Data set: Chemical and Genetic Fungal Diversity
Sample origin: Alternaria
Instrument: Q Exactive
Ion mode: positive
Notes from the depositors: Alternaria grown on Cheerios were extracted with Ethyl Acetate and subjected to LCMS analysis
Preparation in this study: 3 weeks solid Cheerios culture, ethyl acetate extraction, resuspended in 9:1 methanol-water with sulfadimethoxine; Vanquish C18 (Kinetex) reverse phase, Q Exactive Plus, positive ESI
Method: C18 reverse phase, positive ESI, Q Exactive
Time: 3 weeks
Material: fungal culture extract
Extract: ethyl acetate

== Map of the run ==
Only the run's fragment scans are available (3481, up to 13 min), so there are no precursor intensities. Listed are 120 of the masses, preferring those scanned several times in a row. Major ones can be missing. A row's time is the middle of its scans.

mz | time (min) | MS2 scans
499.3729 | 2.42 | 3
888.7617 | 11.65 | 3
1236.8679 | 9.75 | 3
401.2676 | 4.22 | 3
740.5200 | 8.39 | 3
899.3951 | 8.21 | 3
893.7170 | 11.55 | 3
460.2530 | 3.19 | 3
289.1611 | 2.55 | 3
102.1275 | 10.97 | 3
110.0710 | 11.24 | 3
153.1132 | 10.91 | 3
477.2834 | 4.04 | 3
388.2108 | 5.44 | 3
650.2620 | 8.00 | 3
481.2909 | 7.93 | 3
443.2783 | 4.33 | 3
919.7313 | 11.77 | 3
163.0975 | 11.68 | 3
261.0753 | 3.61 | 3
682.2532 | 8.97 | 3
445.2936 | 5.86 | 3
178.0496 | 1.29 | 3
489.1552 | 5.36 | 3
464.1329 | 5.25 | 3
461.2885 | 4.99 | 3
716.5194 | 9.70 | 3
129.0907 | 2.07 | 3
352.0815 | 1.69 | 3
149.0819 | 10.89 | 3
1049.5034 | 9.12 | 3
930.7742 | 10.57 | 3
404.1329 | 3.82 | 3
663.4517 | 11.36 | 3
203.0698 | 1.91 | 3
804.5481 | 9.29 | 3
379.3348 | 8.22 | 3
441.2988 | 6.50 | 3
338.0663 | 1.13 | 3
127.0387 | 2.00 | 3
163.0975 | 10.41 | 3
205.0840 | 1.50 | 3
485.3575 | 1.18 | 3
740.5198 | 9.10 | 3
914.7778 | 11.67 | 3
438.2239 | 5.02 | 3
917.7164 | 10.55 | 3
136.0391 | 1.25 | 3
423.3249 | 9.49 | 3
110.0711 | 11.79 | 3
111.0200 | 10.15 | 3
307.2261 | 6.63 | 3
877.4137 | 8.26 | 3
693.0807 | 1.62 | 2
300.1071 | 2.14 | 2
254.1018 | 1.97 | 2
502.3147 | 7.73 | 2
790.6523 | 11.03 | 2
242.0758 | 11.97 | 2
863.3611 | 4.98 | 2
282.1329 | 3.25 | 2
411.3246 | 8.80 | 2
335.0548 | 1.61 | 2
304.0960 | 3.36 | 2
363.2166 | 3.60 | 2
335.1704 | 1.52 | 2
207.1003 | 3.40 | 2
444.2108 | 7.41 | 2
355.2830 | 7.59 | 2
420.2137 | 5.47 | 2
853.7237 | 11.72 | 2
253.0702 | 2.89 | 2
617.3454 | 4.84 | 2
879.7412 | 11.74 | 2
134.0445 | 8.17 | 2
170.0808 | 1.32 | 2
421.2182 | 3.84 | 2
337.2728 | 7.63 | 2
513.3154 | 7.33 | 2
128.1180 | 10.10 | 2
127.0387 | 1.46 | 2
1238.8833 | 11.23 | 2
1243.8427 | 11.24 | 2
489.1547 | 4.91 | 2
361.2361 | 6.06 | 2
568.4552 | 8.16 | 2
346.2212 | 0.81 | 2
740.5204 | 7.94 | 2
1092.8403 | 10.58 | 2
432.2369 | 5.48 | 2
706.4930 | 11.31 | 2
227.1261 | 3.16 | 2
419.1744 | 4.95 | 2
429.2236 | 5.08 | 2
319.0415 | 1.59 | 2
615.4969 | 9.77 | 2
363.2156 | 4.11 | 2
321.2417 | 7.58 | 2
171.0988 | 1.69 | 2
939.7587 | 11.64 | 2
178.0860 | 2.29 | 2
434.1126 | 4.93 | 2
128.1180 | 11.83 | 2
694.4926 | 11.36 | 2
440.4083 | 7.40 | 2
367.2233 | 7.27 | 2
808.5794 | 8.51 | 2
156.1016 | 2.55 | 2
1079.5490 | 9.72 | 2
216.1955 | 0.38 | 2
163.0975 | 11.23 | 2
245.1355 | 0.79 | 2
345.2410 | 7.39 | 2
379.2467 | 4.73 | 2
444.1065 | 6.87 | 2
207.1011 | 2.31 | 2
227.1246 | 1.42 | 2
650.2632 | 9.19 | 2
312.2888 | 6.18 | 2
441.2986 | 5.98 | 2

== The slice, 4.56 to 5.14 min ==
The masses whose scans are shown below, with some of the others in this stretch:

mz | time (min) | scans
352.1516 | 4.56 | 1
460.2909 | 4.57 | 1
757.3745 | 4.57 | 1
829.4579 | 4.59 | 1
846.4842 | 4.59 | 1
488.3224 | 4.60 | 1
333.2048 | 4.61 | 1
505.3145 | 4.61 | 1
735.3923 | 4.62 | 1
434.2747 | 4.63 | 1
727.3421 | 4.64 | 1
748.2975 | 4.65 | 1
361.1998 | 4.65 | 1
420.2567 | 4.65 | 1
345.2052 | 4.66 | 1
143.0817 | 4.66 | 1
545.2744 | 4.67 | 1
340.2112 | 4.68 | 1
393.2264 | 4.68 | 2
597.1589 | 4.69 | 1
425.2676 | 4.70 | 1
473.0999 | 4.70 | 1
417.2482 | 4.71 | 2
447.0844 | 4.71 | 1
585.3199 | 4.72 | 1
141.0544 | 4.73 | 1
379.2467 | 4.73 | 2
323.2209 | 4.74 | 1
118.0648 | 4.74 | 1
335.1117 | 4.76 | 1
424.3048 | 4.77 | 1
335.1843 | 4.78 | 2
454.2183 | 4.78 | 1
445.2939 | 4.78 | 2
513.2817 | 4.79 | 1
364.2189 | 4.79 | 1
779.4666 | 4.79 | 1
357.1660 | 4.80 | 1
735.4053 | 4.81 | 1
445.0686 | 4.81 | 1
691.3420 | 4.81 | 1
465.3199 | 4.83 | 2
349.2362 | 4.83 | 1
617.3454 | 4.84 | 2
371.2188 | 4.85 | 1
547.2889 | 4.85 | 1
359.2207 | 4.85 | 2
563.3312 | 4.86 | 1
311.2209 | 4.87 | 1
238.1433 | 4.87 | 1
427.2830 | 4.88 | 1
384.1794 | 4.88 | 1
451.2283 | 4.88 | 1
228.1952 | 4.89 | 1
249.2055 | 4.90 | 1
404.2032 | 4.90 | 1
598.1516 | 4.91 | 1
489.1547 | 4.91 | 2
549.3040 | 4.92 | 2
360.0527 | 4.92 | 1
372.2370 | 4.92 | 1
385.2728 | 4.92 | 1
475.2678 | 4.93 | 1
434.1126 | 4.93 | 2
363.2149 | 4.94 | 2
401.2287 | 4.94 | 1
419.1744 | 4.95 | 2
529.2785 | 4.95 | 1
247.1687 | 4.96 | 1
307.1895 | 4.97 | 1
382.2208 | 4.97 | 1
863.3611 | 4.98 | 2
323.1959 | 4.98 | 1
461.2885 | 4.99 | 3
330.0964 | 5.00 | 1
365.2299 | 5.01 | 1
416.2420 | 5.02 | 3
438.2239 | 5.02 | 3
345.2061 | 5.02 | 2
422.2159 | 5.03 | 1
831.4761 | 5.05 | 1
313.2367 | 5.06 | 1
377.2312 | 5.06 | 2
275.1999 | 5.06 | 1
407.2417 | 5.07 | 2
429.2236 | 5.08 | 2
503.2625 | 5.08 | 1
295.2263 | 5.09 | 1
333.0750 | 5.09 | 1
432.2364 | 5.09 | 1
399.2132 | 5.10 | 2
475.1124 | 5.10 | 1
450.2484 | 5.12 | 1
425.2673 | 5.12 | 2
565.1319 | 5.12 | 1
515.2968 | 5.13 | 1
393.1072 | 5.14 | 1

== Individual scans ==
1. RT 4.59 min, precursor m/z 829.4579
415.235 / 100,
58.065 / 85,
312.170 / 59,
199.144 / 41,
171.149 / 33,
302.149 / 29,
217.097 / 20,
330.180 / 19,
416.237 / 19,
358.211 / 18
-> Fragment formulas: 415.235 C23H27N8+, 312.170 C18H22N3O2+, 199.144 C10H19N2O2+, 58.065 C3H8N+. Tentative composition C44H61N8O8+. Estimated probability 0.81.

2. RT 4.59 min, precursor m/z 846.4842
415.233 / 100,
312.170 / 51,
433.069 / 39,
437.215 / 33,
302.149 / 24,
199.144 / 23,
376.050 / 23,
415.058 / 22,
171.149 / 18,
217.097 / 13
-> Likely Tentoxin, CC(C)CC1NC(=O)C(C)N(C)C(=O)CNC(=O)C(=Cc2ccccc2)N(C)C1=O or a close isomer (C22H30N4O4, [2M+NH4]+). Another ion of the same compound would help confirm this. Estimated probability 0.80.

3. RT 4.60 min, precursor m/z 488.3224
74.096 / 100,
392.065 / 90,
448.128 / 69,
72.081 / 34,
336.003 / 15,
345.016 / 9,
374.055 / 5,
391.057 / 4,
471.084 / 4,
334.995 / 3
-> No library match. No formula scored well. Low-mass fragments fit 74.096 C4H12N+, 72.081 C4H10N+.

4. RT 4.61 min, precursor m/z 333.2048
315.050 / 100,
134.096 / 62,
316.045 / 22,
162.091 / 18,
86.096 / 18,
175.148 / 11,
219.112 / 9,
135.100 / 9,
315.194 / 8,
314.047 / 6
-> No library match. No formula scored well. Low-mass fragments fit 134.096 C9H12N+, 86.096 C5H12N+.

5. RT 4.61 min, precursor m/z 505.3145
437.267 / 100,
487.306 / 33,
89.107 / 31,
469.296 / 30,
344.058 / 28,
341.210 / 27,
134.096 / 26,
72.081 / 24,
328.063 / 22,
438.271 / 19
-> Fragments: 437.267 C28H37O4+, 341.210 C22H29O3+. Ion C29H45O7+, likely [M+H]+ of C29H44O7; structure open.

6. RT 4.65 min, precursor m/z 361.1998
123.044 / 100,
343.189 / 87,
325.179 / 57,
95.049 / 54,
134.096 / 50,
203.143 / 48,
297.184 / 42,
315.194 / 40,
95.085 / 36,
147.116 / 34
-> Assigned product ions: 343.189 C21H27O4+, 325.179 C21H25O3+, 123.044 C7H7O2+, 95.049 C6H7O+. Ion formula C21H29O5+; adduct and structure open. Estimated probability 1.00.

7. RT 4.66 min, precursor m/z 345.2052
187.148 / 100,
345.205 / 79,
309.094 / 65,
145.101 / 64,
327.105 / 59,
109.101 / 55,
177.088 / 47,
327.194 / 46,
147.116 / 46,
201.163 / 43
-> Ion formula C21H29O4+; adduct and structure open. Estimated probability 1.00.

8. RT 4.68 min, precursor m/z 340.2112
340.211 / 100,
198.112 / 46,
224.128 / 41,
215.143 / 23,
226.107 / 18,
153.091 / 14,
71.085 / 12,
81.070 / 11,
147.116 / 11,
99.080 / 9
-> Ion C18H30NO5+, likely [M+H]+ of C18H29NO5; structure open. Estimated probability 0.80.

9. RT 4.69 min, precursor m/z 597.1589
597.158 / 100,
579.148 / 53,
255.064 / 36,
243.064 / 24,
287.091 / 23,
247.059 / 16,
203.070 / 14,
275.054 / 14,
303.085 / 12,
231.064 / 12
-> Ion formula C30H29O13+; adduct and structure open. Estimated probability 0.93.

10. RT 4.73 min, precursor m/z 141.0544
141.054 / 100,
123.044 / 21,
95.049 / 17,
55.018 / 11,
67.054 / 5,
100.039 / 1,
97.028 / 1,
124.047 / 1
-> Ion formula C7H9O3+; adduct and structure open. Estimated probability 1.00.

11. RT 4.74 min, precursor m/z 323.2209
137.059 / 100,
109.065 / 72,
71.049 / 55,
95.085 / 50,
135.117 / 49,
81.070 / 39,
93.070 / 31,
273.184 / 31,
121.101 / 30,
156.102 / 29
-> Assigned ions: 137.059 C8H9O2+, 135.117 C10H15+, 109.065 C7H9O+, 95.085 C7H11+, 81.070 C6H9+, 71.049 C4H7O+. Ion formula C19H31O4+; adduct and structure open. Estimated probability 1.00.

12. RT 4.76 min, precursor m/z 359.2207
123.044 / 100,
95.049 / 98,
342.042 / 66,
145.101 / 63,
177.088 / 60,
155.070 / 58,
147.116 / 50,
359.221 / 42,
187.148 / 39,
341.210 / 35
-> Ion formula C22H31O4+; adduct and structure open. Estimated probability 1.00.

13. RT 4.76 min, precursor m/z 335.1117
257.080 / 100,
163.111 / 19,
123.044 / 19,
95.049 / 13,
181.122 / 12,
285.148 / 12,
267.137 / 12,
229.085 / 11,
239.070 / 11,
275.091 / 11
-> Ion C17H19O7+, likely [M+H]+ of C17H18O7; structure open. Estimated probability 0.97.

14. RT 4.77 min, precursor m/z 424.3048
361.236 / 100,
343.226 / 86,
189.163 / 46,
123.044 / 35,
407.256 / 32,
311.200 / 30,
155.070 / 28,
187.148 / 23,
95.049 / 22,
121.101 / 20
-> Ion C24H42NO5+, likely [M+NH4]+ of C24H38O5; structure open. Estimated probability 0.97.

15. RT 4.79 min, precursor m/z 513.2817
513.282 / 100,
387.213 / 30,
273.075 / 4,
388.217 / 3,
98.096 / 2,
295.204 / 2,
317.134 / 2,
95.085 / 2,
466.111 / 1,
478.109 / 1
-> Ion C28H42NaO7+, likely [M+Na]+ of C28H42O7; structure open. Estimated probability 0.92.

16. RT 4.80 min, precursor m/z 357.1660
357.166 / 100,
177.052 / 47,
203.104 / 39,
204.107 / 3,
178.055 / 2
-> Fragment formulas: 203.104 C11H16NaO2+, 177.052 C8H10NaO3+. Ion C19H26NaO5+, likely [M+Na]+ of C19H26O5; structure open. Estimated probability 0.92.

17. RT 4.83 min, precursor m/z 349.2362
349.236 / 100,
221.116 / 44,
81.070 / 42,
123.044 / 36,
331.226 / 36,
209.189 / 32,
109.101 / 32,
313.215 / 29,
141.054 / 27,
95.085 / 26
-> Ion formula C21H33O4+; adduct and structure open. Estimated probability 1.00.

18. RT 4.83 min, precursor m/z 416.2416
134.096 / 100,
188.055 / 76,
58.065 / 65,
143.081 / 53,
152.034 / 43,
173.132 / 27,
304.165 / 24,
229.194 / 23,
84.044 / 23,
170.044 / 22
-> Ion C24H34NO5+, likely [M+H]+ of C24H33NO5; structure open. Estimated probability 0.92.

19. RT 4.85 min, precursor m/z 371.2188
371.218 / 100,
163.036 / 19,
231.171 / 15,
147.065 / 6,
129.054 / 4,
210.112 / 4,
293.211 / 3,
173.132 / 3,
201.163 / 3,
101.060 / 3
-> Fragment formulas: 231.171 C14H24NaO+, 163.036 C7H8NaO3+, 147.065 C6H11O4+, 129.054 C6H9O3+. Ion C21H32NaO4+, likely [M+Na]+ of C21H32O4; structure open. Estimated probability 0.97.

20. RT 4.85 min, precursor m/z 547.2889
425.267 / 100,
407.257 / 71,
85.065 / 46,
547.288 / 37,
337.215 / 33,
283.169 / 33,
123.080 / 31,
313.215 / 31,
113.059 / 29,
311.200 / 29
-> Tentative composition C30H43O9+. Estimated probability 0.59.

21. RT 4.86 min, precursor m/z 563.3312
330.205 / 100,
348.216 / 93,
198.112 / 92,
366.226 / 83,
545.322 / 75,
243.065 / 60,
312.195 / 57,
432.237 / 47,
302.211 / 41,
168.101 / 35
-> Ion C30H47N2O8+, likely [M+H]+ of C30H46N2O8; structure open. Estimated probability 0.82.

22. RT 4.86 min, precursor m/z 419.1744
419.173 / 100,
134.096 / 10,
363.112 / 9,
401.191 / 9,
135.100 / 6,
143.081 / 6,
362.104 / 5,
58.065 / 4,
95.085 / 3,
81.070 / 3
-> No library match. No formula scored well. Precursor loses C4H8 to 363.112. Low-mass fragments fit 143.081 C6H11N2O2+, 134.096 C9H12N+, 95.085 C7H11+, 81.070 C6H9+, 58.065 C3H8N+.

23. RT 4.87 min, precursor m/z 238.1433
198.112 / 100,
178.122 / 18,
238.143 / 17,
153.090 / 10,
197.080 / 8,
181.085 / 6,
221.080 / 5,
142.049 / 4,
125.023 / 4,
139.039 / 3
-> Ion formula C13H20NO3+; adduct and structure open. Estimated probability 1.00.

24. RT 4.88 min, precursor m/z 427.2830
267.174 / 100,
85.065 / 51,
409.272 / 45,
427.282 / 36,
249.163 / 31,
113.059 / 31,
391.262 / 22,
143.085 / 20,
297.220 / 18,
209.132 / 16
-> Ion formula C27H39O4+; adduct and structure open. Estimated probability 0.99.

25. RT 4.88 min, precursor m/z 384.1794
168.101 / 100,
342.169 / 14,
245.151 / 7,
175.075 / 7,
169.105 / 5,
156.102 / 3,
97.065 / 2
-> Tentative composition C22H26NO5+. Another ion of the same compound would help confirm this. Estimated probability 0.78.

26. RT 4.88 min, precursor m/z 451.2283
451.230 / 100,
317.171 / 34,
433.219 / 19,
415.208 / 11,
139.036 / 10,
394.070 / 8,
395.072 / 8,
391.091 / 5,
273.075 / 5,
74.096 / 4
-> Ion C22H36NaO8+, likely [M+Na]+ of C22H36O8; structure open. Estimated probability 0.89.

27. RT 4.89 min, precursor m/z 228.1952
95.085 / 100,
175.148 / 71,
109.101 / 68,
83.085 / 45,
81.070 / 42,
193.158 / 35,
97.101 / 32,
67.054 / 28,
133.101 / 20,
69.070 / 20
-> Fragment formulas: 193.158 C13H21O+, 175.148 C13H19+, 109.101 C8H13+, 95.085 C7H11+, 83.085 C6H11+, 81.070 C6H9+. Ion formula C13H26NO2+; adduct and structure open. Estimated probability 1.00.

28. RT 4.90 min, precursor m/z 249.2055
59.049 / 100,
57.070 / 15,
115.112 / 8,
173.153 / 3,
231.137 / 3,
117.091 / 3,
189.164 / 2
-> Fragment formulas: 115.112 C7H15O+, 59.049 C3H7O+, 57.070 C4H9+. Ion C13H29O4+, likely [M+H]+ of C13H28O4; structure open. Estimated probability 0.96.
Possible structures for C13H28O4 [M+H]+ (probability):
- 2-[2-(2-butoxypropoxy)propoxy]propan-1-ol, CCCCOC(C)COC(C)COC(C)CO 6%
- 3-[3-(3-butoxypropoxy)propoxy]propan-1-ol, CCCCOCCCOCCCOCCCO 6%
- not listed 88%

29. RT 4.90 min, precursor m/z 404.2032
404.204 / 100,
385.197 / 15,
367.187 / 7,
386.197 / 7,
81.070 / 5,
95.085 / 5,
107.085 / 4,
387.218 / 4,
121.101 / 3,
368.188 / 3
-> Tentative composition C20H31NNaO6+. This scan alone may not settle the call. Estimated probability 0.78.

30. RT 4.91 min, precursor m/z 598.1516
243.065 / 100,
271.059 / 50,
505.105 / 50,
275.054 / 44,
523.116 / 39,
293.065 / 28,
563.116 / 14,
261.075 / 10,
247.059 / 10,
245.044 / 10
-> Ion C29H28NO13+, likely [M+NH4]+ of C29H24O13; structure open. Estimated probability 0.96.

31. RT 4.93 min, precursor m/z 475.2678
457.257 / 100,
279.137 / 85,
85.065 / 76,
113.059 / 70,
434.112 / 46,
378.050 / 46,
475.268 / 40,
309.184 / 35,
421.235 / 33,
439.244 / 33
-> Tentative composition C27H39O7+. Estimated probability 0.79.

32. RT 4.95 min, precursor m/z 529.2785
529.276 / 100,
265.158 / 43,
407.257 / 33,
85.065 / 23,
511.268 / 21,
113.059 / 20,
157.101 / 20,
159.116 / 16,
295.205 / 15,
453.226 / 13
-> Fragment formulas: 511.268 C30H39O7+, 407.257 C27H35O3+, 265.158 C19H21O+, 157.101 C12H13+, 113.059 C6H9O2+, 85.065 C5H9O+. Ion formula C30H41O8+; adduct and structure open. Estimated probability 0.97.

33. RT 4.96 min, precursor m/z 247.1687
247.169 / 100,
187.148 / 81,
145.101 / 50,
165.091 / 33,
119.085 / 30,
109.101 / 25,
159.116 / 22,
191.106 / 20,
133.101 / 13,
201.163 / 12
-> Assigned product ions: 187.148 C14H19+, 165.091 C10H13O2+, 145.101 C11H13+. Ion formula C16H23O2+; adduct and structure open. Estimated probability 1.00.

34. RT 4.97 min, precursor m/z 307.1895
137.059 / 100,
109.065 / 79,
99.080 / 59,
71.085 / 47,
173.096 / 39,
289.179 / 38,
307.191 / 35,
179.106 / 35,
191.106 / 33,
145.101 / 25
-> Ion formula C18H27O4+; adduct and structure open. Estimated probability 1.00.

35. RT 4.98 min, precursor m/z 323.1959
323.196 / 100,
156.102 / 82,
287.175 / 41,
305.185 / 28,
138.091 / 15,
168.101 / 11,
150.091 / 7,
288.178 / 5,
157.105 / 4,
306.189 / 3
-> Fragment formulas: 287.175 C17H23N2O2+, 156.102 C8H14NO2+. Tentative composition C17H27N2O4+. Estimated probability 0.82.

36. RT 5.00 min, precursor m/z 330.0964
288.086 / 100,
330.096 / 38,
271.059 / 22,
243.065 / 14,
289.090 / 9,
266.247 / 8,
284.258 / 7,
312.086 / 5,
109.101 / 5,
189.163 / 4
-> Fragments: 288.086 C15H14NO5+, 271.059 C15H11O5+, 243.065 C14H11O4+. Ion C17H16NO6+, likely [M+H]+ of C17H15NO6; structure open. Estimated probability 0.86.

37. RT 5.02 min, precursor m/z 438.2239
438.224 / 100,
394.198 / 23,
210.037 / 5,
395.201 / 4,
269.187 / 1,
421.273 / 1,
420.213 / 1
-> Ion C24H33NNaO5+, likely [M+Na]+ of C24H33NO5; structure open. Estimated probability 0.96.

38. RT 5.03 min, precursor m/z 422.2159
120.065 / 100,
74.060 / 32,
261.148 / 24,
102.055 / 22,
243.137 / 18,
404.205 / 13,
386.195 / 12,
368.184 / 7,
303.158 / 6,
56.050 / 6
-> Fragment formulas: 261.148 C16H21O3+, 120.065 C4H10NO3+, 74.060 C3H8NO+. Ion C22H32NO7+, likely [M+H]+ of C22H31NO7; structure open. Estimated probability 0.89.

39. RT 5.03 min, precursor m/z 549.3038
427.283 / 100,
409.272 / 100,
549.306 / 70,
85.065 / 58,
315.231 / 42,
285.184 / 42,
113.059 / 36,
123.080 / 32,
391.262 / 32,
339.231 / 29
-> Tentative composition C30H45O9+. Estimated probability 0.81.

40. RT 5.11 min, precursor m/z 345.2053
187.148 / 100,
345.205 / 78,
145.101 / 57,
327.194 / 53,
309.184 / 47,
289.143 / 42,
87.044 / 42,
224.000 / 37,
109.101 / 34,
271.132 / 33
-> Assigned product ions: 327.194 C21H27O3+, 309.184 C21H25O2+, 187.148 C14H19+, 145.101 C11H13+. Ion formula C21H29O4+; adduct and structure open. Estimated probability 1.00.

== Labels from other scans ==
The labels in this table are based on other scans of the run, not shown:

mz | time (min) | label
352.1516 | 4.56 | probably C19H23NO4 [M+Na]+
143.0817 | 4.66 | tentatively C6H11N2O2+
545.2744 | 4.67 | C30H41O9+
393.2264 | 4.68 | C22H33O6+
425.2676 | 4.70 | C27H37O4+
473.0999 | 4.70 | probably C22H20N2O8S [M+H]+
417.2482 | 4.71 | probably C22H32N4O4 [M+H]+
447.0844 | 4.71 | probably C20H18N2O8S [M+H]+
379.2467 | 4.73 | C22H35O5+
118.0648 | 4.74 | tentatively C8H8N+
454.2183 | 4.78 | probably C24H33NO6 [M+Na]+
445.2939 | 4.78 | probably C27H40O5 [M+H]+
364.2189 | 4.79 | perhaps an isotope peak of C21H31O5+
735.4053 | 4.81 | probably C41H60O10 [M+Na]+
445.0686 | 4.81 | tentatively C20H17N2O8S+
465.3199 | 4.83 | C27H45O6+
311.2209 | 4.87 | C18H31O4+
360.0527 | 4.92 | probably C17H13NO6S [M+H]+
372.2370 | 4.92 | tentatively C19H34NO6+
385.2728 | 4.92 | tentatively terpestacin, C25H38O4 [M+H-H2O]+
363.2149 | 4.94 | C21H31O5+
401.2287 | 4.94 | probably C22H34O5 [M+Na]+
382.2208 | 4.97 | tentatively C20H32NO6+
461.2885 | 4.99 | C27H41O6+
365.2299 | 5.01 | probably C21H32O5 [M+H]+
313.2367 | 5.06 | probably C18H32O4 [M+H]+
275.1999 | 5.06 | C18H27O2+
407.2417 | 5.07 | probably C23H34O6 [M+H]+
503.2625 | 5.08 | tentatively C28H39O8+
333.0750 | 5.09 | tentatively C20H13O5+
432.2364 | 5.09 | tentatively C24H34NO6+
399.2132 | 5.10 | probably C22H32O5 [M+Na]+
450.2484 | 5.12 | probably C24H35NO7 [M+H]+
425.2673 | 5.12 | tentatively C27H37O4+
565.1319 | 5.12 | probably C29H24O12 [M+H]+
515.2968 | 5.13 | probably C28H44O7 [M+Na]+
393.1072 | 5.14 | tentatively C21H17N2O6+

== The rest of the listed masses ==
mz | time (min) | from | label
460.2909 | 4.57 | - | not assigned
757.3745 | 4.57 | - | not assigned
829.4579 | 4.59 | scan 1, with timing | probably [2M+H]+ of the molecule that gives 846.4842 (likely Tentoxin or an isomer)
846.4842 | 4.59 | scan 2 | likely Tentoxin or an isomer, C22H30N4O4 [2M+NH4]+
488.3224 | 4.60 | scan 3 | not assigned
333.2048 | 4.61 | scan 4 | not assigned
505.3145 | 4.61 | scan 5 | probably C29H44O7 [M+H]+
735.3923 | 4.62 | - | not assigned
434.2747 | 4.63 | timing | probably [M+NH4]+ of the molecule that gives 417.2482 (C22H32N4O4)
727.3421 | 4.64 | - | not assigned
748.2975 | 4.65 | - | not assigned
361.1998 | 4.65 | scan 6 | C21H29O5+
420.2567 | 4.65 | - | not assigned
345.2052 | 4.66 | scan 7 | C21H29O4+
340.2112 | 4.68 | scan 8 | probably C18H29NO5 [M+H]+
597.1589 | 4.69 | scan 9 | C30H29O13+
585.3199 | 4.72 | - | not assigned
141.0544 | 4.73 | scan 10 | C7H9O3+
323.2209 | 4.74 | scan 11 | C19H31O4+
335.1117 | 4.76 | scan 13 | probably C17H18O7 [M+H]+
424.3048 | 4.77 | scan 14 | probably C24H38O5 [M+NH4]+
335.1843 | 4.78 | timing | probably [M+H]+ of the molecule that gives 357.1660 (C19H26O5)
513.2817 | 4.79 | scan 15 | probably C28H42O7 [M+Na]+
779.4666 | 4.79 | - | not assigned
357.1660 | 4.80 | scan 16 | probably C19H26O5 [M+Na]+
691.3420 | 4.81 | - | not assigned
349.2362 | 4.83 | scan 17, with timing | probably [M+H]+ of the molecule that gives 371.2188 (C21H32O4)
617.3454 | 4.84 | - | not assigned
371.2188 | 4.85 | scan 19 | probably C21H32O4 [M+Na]+
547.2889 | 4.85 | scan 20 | tentatively C30H43O9+
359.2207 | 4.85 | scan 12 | C22H31O4+
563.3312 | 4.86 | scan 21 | probably C30H46N2O8 [M+H]+
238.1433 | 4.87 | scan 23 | C13H20NO3+
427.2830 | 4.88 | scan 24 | C27H39O4+
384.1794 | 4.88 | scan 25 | tentatively C22H26NO5+
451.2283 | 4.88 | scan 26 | probably C22H36O8 [M+Na]+
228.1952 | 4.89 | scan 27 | C13H26NO2+
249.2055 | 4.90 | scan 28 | probably C13H28O4 [M+H]+
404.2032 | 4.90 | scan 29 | tentatively C20H31NNaO6+
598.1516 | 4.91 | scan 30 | probably C29H24O13 [M+NH4]+
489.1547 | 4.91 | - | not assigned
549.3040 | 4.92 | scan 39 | tentatively C30H45O9+
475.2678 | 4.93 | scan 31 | tentatively C27H39O7+
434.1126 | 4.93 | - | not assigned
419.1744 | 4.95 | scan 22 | not assigned
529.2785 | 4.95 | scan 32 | C30H41O8+
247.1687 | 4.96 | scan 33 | C16H23O2+
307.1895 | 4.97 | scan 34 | C18H27O4+
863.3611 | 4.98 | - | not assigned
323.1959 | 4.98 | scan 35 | tentatively C17H27N2O4+
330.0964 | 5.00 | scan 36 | probably C17H15NO6 [M+H]+
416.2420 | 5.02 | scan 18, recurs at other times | probably C24H33NO5 [M+H]+ (perhaps background, or a peak's tail)
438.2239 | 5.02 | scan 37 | probably C24H33NO5 [M+Na]+
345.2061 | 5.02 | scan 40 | C21H29O4+
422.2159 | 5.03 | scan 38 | probably C22H31NO7 [M+H]+
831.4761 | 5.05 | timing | probably [2M+H]+ of the molecule that gives 438.2239 (C24H33NO5)
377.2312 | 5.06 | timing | probably [M+H]+ of the molecule that gives 399.2132 (C22H32O5)
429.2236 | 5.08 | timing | probably [M+Na]+ of the molecule that gives 407.2417 (C23H34O6)
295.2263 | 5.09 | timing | probably [M+H-H2O]+ of the molecule that gives 313.2367 (C18H32O4)
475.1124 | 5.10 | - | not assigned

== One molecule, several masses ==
- At 4.59 min, 2 masses probably come from one molecule, likely Tentoxin or an isomer (C22H30N4O4): 846.4842 [2M+NH4]+ and 829.4579 [2M+H]+.
- At 4.71 min, 2 masses probably come from one molecule, C22H32N4O4: 417.2482 [M+H]+ and 434.2747 [M+NH4]+.
- At 4.80 min, 2 masses probably come from one molecule, C19H26O5: 357.1660 [M+Na]+ and 335.1843 [M+H]+.
- At 4.85 min, 2 masses probably come from one molecule, C21H32O4: 371.2188 [M+Na]+ and 349.2362 [M+H]+.
- At 5.02 min, 2 masses probably come from one molecule, C24H33NO5: 438.2239 [M+Na]+ and 831.4761 [2M+H]+.
- At 5.06 min, 2 masses probably come from one molecule, C18H32O4: 313.2367 [M+H]+ and 295.2263 [M+H-H2O]+.
- At 5.07 min, 2 masses probably come from one molecule, C23H34O6: 407.2417 [M+H]+ and 429.2236 [M+Na]+.
- At 5.10 min, 2 masses probably come from one molecule, C22H32O5: 399.2132 [M+Na]+ and 377.2312 [M+H]+.